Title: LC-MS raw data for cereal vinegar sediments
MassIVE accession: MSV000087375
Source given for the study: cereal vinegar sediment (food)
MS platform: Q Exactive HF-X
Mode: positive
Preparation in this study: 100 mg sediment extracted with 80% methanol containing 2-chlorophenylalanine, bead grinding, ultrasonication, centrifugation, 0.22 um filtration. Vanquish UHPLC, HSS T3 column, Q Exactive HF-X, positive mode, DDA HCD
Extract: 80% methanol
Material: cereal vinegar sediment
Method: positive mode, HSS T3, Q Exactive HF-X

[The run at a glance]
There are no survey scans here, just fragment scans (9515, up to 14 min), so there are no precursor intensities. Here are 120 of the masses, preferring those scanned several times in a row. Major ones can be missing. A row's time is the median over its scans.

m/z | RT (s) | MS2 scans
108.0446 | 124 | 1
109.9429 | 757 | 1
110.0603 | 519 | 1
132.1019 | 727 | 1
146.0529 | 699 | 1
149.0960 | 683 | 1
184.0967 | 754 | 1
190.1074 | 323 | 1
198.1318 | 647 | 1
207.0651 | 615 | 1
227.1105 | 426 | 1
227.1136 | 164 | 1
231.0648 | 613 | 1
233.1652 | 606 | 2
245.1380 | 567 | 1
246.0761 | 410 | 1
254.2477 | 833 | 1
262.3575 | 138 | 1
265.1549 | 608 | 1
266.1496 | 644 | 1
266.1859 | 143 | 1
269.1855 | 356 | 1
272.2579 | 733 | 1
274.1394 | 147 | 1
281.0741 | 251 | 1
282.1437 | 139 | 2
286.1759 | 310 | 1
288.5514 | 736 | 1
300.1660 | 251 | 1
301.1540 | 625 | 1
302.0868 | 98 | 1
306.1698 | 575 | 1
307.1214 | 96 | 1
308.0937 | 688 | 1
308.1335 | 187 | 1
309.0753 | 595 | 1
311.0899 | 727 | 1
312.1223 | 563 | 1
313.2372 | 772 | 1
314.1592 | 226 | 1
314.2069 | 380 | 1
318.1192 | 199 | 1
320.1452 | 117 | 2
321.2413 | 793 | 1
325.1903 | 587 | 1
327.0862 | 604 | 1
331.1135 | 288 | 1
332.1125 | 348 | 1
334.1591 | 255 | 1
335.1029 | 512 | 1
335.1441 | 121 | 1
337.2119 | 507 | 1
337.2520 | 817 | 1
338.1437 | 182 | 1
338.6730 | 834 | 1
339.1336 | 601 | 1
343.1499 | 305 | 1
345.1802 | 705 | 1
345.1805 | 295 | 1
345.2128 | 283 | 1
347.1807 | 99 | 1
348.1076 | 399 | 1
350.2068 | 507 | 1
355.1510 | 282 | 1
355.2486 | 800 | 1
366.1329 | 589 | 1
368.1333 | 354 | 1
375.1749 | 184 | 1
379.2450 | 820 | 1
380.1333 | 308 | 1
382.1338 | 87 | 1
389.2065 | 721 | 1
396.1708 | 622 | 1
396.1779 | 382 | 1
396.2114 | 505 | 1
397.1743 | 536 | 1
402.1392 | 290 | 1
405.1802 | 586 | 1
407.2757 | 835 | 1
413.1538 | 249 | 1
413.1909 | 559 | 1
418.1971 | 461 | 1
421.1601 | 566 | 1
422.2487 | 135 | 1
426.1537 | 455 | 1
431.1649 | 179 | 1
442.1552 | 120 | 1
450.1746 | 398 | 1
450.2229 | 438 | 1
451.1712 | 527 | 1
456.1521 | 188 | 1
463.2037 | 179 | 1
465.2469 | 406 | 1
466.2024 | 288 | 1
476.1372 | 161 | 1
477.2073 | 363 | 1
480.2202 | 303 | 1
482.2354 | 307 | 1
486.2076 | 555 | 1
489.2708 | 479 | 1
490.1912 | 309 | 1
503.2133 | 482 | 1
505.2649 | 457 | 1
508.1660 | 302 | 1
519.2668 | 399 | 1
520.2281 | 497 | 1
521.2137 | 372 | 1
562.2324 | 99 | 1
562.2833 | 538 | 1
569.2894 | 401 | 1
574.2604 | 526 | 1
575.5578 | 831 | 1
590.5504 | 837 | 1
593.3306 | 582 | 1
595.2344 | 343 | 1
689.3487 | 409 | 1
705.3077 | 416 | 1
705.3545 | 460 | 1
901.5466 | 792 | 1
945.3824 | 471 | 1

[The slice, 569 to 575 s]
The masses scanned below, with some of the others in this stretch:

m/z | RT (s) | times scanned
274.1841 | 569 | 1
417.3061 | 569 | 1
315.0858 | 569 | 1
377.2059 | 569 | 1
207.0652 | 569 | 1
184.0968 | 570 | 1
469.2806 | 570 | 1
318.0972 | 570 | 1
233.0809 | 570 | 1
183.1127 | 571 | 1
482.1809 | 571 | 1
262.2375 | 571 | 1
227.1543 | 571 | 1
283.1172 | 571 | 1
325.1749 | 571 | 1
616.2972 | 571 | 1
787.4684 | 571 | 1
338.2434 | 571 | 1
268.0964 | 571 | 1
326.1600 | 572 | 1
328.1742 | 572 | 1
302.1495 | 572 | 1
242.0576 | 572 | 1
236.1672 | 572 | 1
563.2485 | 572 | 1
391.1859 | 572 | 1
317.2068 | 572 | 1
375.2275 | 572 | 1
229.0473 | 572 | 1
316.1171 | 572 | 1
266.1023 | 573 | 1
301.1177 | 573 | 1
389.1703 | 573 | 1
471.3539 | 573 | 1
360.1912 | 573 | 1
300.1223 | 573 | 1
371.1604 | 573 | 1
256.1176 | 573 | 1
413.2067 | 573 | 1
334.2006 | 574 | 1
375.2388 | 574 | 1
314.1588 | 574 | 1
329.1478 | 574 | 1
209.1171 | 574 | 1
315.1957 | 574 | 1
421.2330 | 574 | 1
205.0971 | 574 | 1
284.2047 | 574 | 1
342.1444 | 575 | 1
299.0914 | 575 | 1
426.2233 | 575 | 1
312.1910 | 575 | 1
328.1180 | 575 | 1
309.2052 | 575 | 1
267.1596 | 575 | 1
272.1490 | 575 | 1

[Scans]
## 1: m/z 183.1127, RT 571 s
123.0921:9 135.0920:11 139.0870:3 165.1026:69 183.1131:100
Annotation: Composition C9H15N2O2+; not identified further.
Peak assignments: 183.1131 = C9H15N2O2+ precursor; 165.1026 = C9H13N2O+ (H2O lost); 135.0920 = C8H11N2+ (CH4O2 lost); 123.0921 = C7H11N2+ (C2H4O2 lost)

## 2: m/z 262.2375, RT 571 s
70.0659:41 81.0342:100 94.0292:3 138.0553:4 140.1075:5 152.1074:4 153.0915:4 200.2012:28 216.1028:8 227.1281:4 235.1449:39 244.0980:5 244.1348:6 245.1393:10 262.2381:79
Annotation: Composition C14H32NO3+; not identified further.
Peak assignments: 262.2381 = C14H32NO3+ precursor; 200.2012 = C12H26NO+ (C2H6O2 lost); 140.1075 = C8H14NO+; 81.0342 = C5H5O+; 70.0659 = C4H8N+

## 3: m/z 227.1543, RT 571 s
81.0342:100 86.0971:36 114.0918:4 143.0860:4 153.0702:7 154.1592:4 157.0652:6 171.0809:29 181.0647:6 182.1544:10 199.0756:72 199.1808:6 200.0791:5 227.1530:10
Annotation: By mass alone: 86.0971 C5H12N+.

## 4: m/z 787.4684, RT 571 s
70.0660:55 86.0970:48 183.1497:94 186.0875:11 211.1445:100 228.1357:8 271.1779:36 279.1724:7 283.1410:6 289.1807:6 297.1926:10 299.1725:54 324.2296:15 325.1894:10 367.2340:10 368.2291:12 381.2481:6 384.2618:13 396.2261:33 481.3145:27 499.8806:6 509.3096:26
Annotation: Likely formula C39H62N8O9 ([M+H]+, ion C39H63N8O9+).
Peak assignments: 509.3096 = C24H41N6O6+; 381.2481 = C14H33N6O6+; 368.2291 = C16H34NO8+; 367.2340 = C17H35O8+; 324.2296 = C17H30N3O3+; 289.1807 = C18H25O3+; 279.1724 = C15H23N2O3+; 271.1779 = C12H23N4O3+; 228.1357 = C10H18N3O3+; 211.1445 = C11H19N2O2+; 186.0875 = C7H12N3O3+; 183.1497 = C10H19N2O+; 86.0970 = C5H12N+; 70.0660 = C4H8N+

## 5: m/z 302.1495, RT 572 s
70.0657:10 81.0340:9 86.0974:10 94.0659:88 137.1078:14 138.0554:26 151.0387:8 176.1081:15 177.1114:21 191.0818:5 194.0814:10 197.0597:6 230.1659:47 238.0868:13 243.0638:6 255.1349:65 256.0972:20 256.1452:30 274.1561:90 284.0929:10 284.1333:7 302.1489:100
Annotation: Neutral losses: CO to 274.1561, CH2O2 to 256.1452. By mass alone: 138.0554 C7H8NO2+, 137.1078 C8H13N2+, 94.0659 C6H8N+, 86.0974 C5H12N+, 81.0340 C5H5O+, 70.0657 C4H8N+.

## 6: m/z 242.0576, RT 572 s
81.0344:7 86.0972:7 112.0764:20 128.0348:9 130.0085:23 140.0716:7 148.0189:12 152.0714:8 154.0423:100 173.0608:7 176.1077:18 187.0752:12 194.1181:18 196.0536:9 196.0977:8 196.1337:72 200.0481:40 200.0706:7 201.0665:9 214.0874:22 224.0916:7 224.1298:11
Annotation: Neutral losses: C2H2O to 200.0481. By mass alone: 152.0714 C8H10NO2+, 140.0716 C7H10NO2+, 128.0348 C5H6NO3+, 112.0764 C6H10NO+, 81.0344 C5H5O+.

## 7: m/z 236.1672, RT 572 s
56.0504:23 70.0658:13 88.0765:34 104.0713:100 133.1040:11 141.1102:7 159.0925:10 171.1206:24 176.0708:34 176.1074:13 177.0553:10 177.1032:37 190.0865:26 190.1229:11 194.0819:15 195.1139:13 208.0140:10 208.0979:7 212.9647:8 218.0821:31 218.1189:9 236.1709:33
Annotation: By mass alone: 104.0713 C4H10NO2+, 88.0765 C4H10NO+.

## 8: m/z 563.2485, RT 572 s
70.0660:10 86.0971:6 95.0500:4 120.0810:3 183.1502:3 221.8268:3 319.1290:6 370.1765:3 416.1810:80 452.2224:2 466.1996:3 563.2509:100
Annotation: Likely formula C28H36N4O7 ([M+Na]+, ion C28H36N4NaO7+).
Peak assignments: 563.2509 = C28H36N4NaO7+ precursor; 466.1996 = C25H28N3O6+ (C3H8NNaO lost); 416.1810 = C19H27N3NaO6+ (C9H9NO lost); 319.1290 = C14H20N2NaO5+; 120.0810 = C8H10N+; 95.0500 = C6H7O+; 86.0971 = C5H12N+; 70.0660 = C4H8N+

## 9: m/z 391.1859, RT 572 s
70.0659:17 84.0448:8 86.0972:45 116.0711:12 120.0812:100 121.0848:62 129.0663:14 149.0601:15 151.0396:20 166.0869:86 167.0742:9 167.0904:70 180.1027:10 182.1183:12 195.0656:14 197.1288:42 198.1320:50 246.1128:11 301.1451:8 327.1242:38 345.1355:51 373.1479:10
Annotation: Best ion formula, uncertain: C20H27N2O6+.
Peak assignments: 345.1355 = C19H21O6+ (CH6N2 lost); 327.1242 = C19H19O5+; 301.1451 = C18H21O4+ (C2H6N2O2 lost); 246.1128 = C14H16NO3+ (C6H11NO3 lost); 197.1288 = C10H17N2O2+ (C10H10O4 lost); 195.0656 = C10H11O4+ (C10H16N2O2 lost); 182.1183 = C10H16NO2+; 180.1027 = C10H14NO2+; 166.0869 = C9H12NO2+; 151.0396 = C8H7O3+; 149.0601 = C9H9O2+; 129.0663 = C5H9N2O2+; 120.0812 = C8H10N+; 116.0711 = C5H10NO2+; 86.0972 = C5H12N+; 84.0448 = C4H6NO+; 70.0659 = C4H8N+

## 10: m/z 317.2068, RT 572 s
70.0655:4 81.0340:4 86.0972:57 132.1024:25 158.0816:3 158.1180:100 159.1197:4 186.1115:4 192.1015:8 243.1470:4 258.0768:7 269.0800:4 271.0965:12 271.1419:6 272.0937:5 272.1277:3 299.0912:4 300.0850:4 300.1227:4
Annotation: Likely formula C15H28N2O5 ([M+H]+, ion C15H29N2O5+). Likely class: Carboxylic acids and derivatives.
Peak assignments: 158.1180 = C8H16NO2+ (C7H13NO3 lost); 132.1024 = C6H14NO2+ (C9H15NO3 lost); 86.0972 = C5H12N+; 70.0655 = C4H8N+

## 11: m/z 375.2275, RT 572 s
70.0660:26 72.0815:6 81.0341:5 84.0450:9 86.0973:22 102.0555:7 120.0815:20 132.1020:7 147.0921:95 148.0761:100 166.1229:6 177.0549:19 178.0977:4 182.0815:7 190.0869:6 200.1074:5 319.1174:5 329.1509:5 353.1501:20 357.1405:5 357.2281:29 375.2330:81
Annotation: Candidate ion formulas, none certain: C21H31N2O4+ 0.56. Top candidate: [M+H]+ of C21H30N2O4. If C21H31N2O4+: assigned product ions: 200.1074 C13H14NO+, 190.0869 C11H12NO2+, 182.0815 C9H12NO3+, 177.0549 C10H9O3+, 166.1229 C10H16NO+, 148.0761 C9H10NO+, 147.0921 C9H11N2+, 132.1020 C6H14NO2+, 120.0815 C8H10N+, 102.0555 C4H8NO2+, 86.0973 C5H12N+, 84.0450 C4H6NO+, 81.0341 C5H5O+, 72.0815 C4H10N+, 70.0660 C4H8N+.

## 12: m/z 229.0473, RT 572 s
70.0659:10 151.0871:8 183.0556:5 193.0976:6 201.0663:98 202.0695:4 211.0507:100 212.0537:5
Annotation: By mass alone: 70.0659 C4H8N+.

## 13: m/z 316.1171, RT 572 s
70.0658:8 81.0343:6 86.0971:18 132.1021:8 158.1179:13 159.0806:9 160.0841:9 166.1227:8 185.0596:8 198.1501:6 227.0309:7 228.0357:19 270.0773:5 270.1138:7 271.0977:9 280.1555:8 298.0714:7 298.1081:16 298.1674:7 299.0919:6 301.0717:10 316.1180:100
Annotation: Best ion formula, uncertain: C17H18NO5+. This scan alone may not settle the call.

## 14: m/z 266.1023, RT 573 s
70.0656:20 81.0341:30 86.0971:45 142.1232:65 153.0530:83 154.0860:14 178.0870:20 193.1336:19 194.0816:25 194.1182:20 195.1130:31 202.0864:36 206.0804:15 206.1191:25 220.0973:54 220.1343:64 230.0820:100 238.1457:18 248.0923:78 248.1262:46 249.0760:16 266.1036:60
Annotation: Composition C13H16NO5+; not identified further.
Peak assignments: 266.1036 = C13H16NO5+ precursor; 249.0760 = C13H13O5+ (NH3 lost); 248.0923 = C13H14NO4+ (H2O lost); 230.0820 = C13H12NO3+ (2 H2O lost); 220.0973 = C12H14NO3+ (CH2O2 lost); 202.0864 = C12H12NO2+ (CH2O2 + H2O lost); 194.1182 = C11H16NO2+ (C2O3 lost); 194.0816 = C10H12NO3+ (C3H4O2 lost); 178.0870 = C10H12NO2+ (C3H4O3 lost); 154.0860 = C8H12NO2+ (C5H4O3 lost); 86.0971 = C5H12N+ (C8H4O5 lost); 81.0341 = C5H5O+ (C8H11NO4 lost); 70.0656 = C4H8N+ (C9H8O5 lost)

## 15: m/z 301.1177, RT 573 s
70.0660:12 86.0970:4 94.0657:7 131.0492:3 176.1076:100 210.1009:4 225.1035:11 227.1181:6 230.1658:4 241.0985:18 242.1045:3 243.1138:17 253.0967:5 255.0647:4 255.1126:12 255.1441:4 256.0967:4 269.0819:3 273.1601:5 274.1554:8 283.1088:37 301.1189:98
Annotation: Best ion formula, uncertain: C16H17N2O4+.
Peak assignments: 301.1189 = C16H17N2O4+ precursor; 283.1088 = C16H15N2O3+ (H2O lost); 243.1138 = C14H15N2O2+ (C2H2O2 lost); 241.0985 = C14H13N2O2+ (C2H4O2 lost); 227.1181 = C14H15N2O+ (C2H2O3 lost); 225.1035 = C14H13N2O+ (C2H4O3 lost); 176.1076 = C11H14NO+ (C5H3NO3 lost); 94.0657 = C6H8N+; 70.0660 = C4H8N+

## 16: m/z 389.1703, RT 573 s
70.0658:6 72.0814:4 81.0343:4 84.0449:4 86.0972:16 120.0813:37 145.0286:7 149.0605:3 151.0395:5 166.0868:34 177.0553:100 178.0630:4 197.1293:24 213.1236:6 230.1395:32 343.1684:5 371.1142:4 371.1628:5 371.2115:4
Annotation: Likely formula C20H24N2O6 ([M+H]+, ion C20H25N2O6+).
Peak assignments: 371.1628 = C20H23N2O5+ (H2O lost); 230.1395 = C11H20NO4+ (C9H5NO2 lost); 213.1236 = C10H17N2O3+ (C10H8O3 lost); 197.1293 = C10H17N2O2+ (C10H8O4 lost); 177.0553 = C10H9O3+; 166.0868 = C9H12NO2+; 151.0395 = C8H7O3+; 145.0286 = C9H5O2+; 120.0813 = C8H10N+; 86.0972 = C5H12N+; 84.0449 = C4H6NO+; 81.0343 = C5H5O+; 72.0814 = C4H10N+; 70.0658 = C4H8N+

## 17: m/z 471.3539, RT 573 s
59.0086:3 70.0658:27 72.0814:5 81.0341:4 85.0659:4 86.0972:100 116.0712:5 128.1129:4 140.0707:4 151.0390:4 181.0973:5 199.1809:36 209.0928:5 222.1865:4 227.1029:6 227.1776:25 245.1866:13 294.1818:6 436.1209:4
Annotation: Likely formula C24H46N4O5 ([M+H]+, ion C24H47N4O5+).
Peak assignments: 245.1866 = C12H25N2O3+; 227.1029 = C10H15N2O4+; 209.0928 = C10H13N2O3+; 199.1809 = C11H23N2O+; 181.0973 = C9H13N2O2+; 151.0390 = C8H7O3+; 116.0712 = C5H10NO2+; 86.0972 = C5H12N+; 85.0659 = C5H9O+; 81.0341 = C5H5O+; 72.0814 = C4H10N+; 70.0658 = C4H8N+

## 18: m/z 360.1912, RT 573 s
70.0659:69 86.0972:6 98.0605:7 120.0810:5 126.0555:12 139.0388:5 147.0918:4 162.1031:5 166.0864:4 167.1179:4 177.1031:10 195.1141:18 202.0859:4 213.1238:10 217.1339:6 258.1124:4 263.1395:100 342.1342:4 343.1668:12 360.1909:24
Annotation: Tentatively Pro-Pro-Phe, O=C(O)C(Cc1ccccc1)NC(=O)C1CCCN1C(=O)C1CCCN1 or a related isomer (C19H25N3O4, [M+H]+). Likely class: Polypeptides.
Possible structures for C19H25N3O4 [M+H]+ (probability): Pro-Pro-Phe, O=C(O)C(Cc1ccccc1)NC(=O)C1CCCN1C(=O)C1CCCN1 (0.23); not listed (0.77)
Peak assignments: 360.1909 = C19H26N3O4+ precursor; 343.1668 = C19H23N2O4+ (NH3 lost); 263.1395 = C14H19N2O3+ (C5H7NO lost); 217.1339 = C13H17N2O+ (C6H9NO3 lost); 213.1238 = C10H17N2O3+ (C9H9NO lost); 195.1141 = C10H15N2O2+ (C9H11NO2 lost); 177.1031 = C10H13N2O+ (C9H13NO3 lost); 162.1031 = C9H12N3+ (C10H14O4 lost); 139.0388 = C7H7O3+; 126.0555 = C6H8NO2+; 120.0810 = C8H10N+; 98.0605 = C5H8NO+; 86.0972 = C5H12N+; 70.0659 = C4H8N+

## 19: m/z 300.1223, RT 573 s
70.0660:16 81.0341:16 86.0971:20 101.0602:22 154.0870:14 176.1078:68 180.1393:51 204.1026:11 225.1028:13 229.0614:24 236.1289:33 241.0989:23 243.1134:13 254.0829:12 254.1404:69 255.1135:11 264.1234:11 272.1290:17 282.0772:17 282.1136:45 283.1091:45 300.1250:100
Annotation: Best ion formula, uncertain: C17H18NO4+. This scan alone may not settle the call.

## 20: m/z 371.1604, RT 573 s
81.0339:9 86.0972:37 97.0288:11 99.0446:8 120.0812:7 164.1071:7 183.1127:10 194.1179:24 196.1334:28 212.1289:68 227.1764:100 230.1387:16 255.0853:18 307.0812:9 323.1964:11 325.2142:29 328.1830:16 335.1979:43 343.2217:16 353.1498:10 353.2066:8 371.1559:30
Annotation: Best ion formula, uncertain: C20H23N2O5+. This scan alone may not settle the call.

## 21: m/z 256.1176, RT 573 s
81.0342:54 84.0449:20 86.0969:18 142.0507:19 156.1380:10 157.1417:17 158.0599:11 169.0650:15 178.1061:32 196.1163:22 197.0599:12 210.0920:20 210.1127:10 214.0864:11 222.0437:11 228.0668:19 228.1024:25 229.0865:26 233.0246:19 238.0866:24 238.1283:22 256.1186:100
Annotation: Best ion formula, uncertain: C12H18NO5+. This ion alone may not settle the call.

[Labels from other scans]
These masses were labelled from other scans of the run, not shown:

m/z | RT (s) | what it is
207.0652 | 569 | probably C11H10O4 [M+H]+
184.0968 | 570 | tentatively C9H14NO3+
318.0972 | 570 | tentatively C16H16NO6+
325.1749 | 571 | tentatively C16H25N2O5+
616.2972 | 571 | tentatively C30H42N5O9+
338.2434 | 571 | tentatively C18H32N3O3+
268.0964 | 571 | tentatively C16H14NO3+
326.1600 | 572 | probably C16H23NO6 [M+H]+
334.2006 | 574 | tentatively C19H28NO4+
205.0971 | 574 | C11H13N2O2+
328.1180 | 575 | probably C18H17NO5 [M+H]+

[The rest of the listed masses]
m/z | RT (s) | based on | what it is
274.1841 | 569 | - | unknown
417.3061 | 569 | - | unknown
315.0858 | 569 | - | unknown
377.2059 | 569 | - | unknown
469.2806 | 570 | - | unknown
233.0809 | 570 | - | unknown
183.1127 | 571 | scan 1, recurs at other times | C9H15N2O2+ (perhaps background, or a peak's tail)
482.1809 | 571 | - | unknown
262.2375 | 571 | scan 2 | C14H32NO3+
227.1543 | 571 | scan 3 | unknown
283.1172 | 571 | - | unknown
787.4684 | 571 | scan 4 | probably C39H62N8O9 [M+H]+
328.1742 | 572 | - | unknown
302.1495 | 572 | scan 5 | unknown
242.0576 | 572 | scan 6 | unknown
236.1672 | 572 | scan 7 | unknown
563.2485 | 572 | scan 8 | probably C28H36N4O7 [M+Na]+
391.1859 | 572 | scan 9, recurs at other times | tentatively C20H27N2O6+ (perhaps background, or a peak's tail)
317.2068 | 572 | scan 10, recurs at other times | probably C15H28N2O5 [M+H]+ (perhaps background, or a peak's tail)
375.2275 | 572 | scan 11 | unknown
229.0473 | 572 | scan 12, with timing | probably [M+Na]+ of the molecule that gives 207.0652 (C11H10O4)
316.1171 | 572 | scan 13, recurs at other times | tentatively C17H18NO5+ (perhaps background, or a peak's tail)
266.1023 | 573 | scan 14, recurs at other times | C13H16NO5+ (perhaps background, or a peak's tail)
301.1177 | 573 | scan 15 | tentatively C16H17N2O4+
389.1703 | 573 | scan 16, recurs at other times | probably C20H24N2O6 [M+H]+ (perhaps background, or a peak's tail)
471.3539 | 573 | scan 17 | probably C24H46N4O5 [M+H]+
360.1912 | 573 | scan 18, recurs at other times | tentatively Pro-Pro-Phe or an isomer, C19H25N3O4 [M+H]+ (perhaps background, or a peak's tail)
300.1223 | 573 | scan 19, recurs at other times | tentatively C17H18NO4+ (perhaps background, or a peak's tail)
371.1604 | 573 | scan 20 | tentatively C20H23N2O5+
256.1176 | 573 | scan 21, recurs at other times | tentatively C12H18NO5+ (perhaps background, or a peak's tail)
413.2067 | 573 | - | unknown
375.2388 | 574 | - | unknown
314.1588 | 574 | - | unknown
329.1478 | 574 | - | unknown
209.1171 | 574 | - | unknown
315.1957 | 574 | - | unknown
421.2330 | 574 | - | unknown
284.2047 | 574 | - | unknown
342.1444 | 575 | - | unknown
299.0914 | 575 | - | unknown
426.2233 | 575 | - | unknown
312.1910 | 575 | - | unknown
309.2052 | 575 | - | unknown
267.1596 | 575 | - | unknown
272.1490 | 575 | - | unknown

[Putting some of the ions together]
- At 569 s, 2 masses probably come from one molecule, C11H10O4: 207.0652 [M+H]+ and 229.0473 [M+Na]+.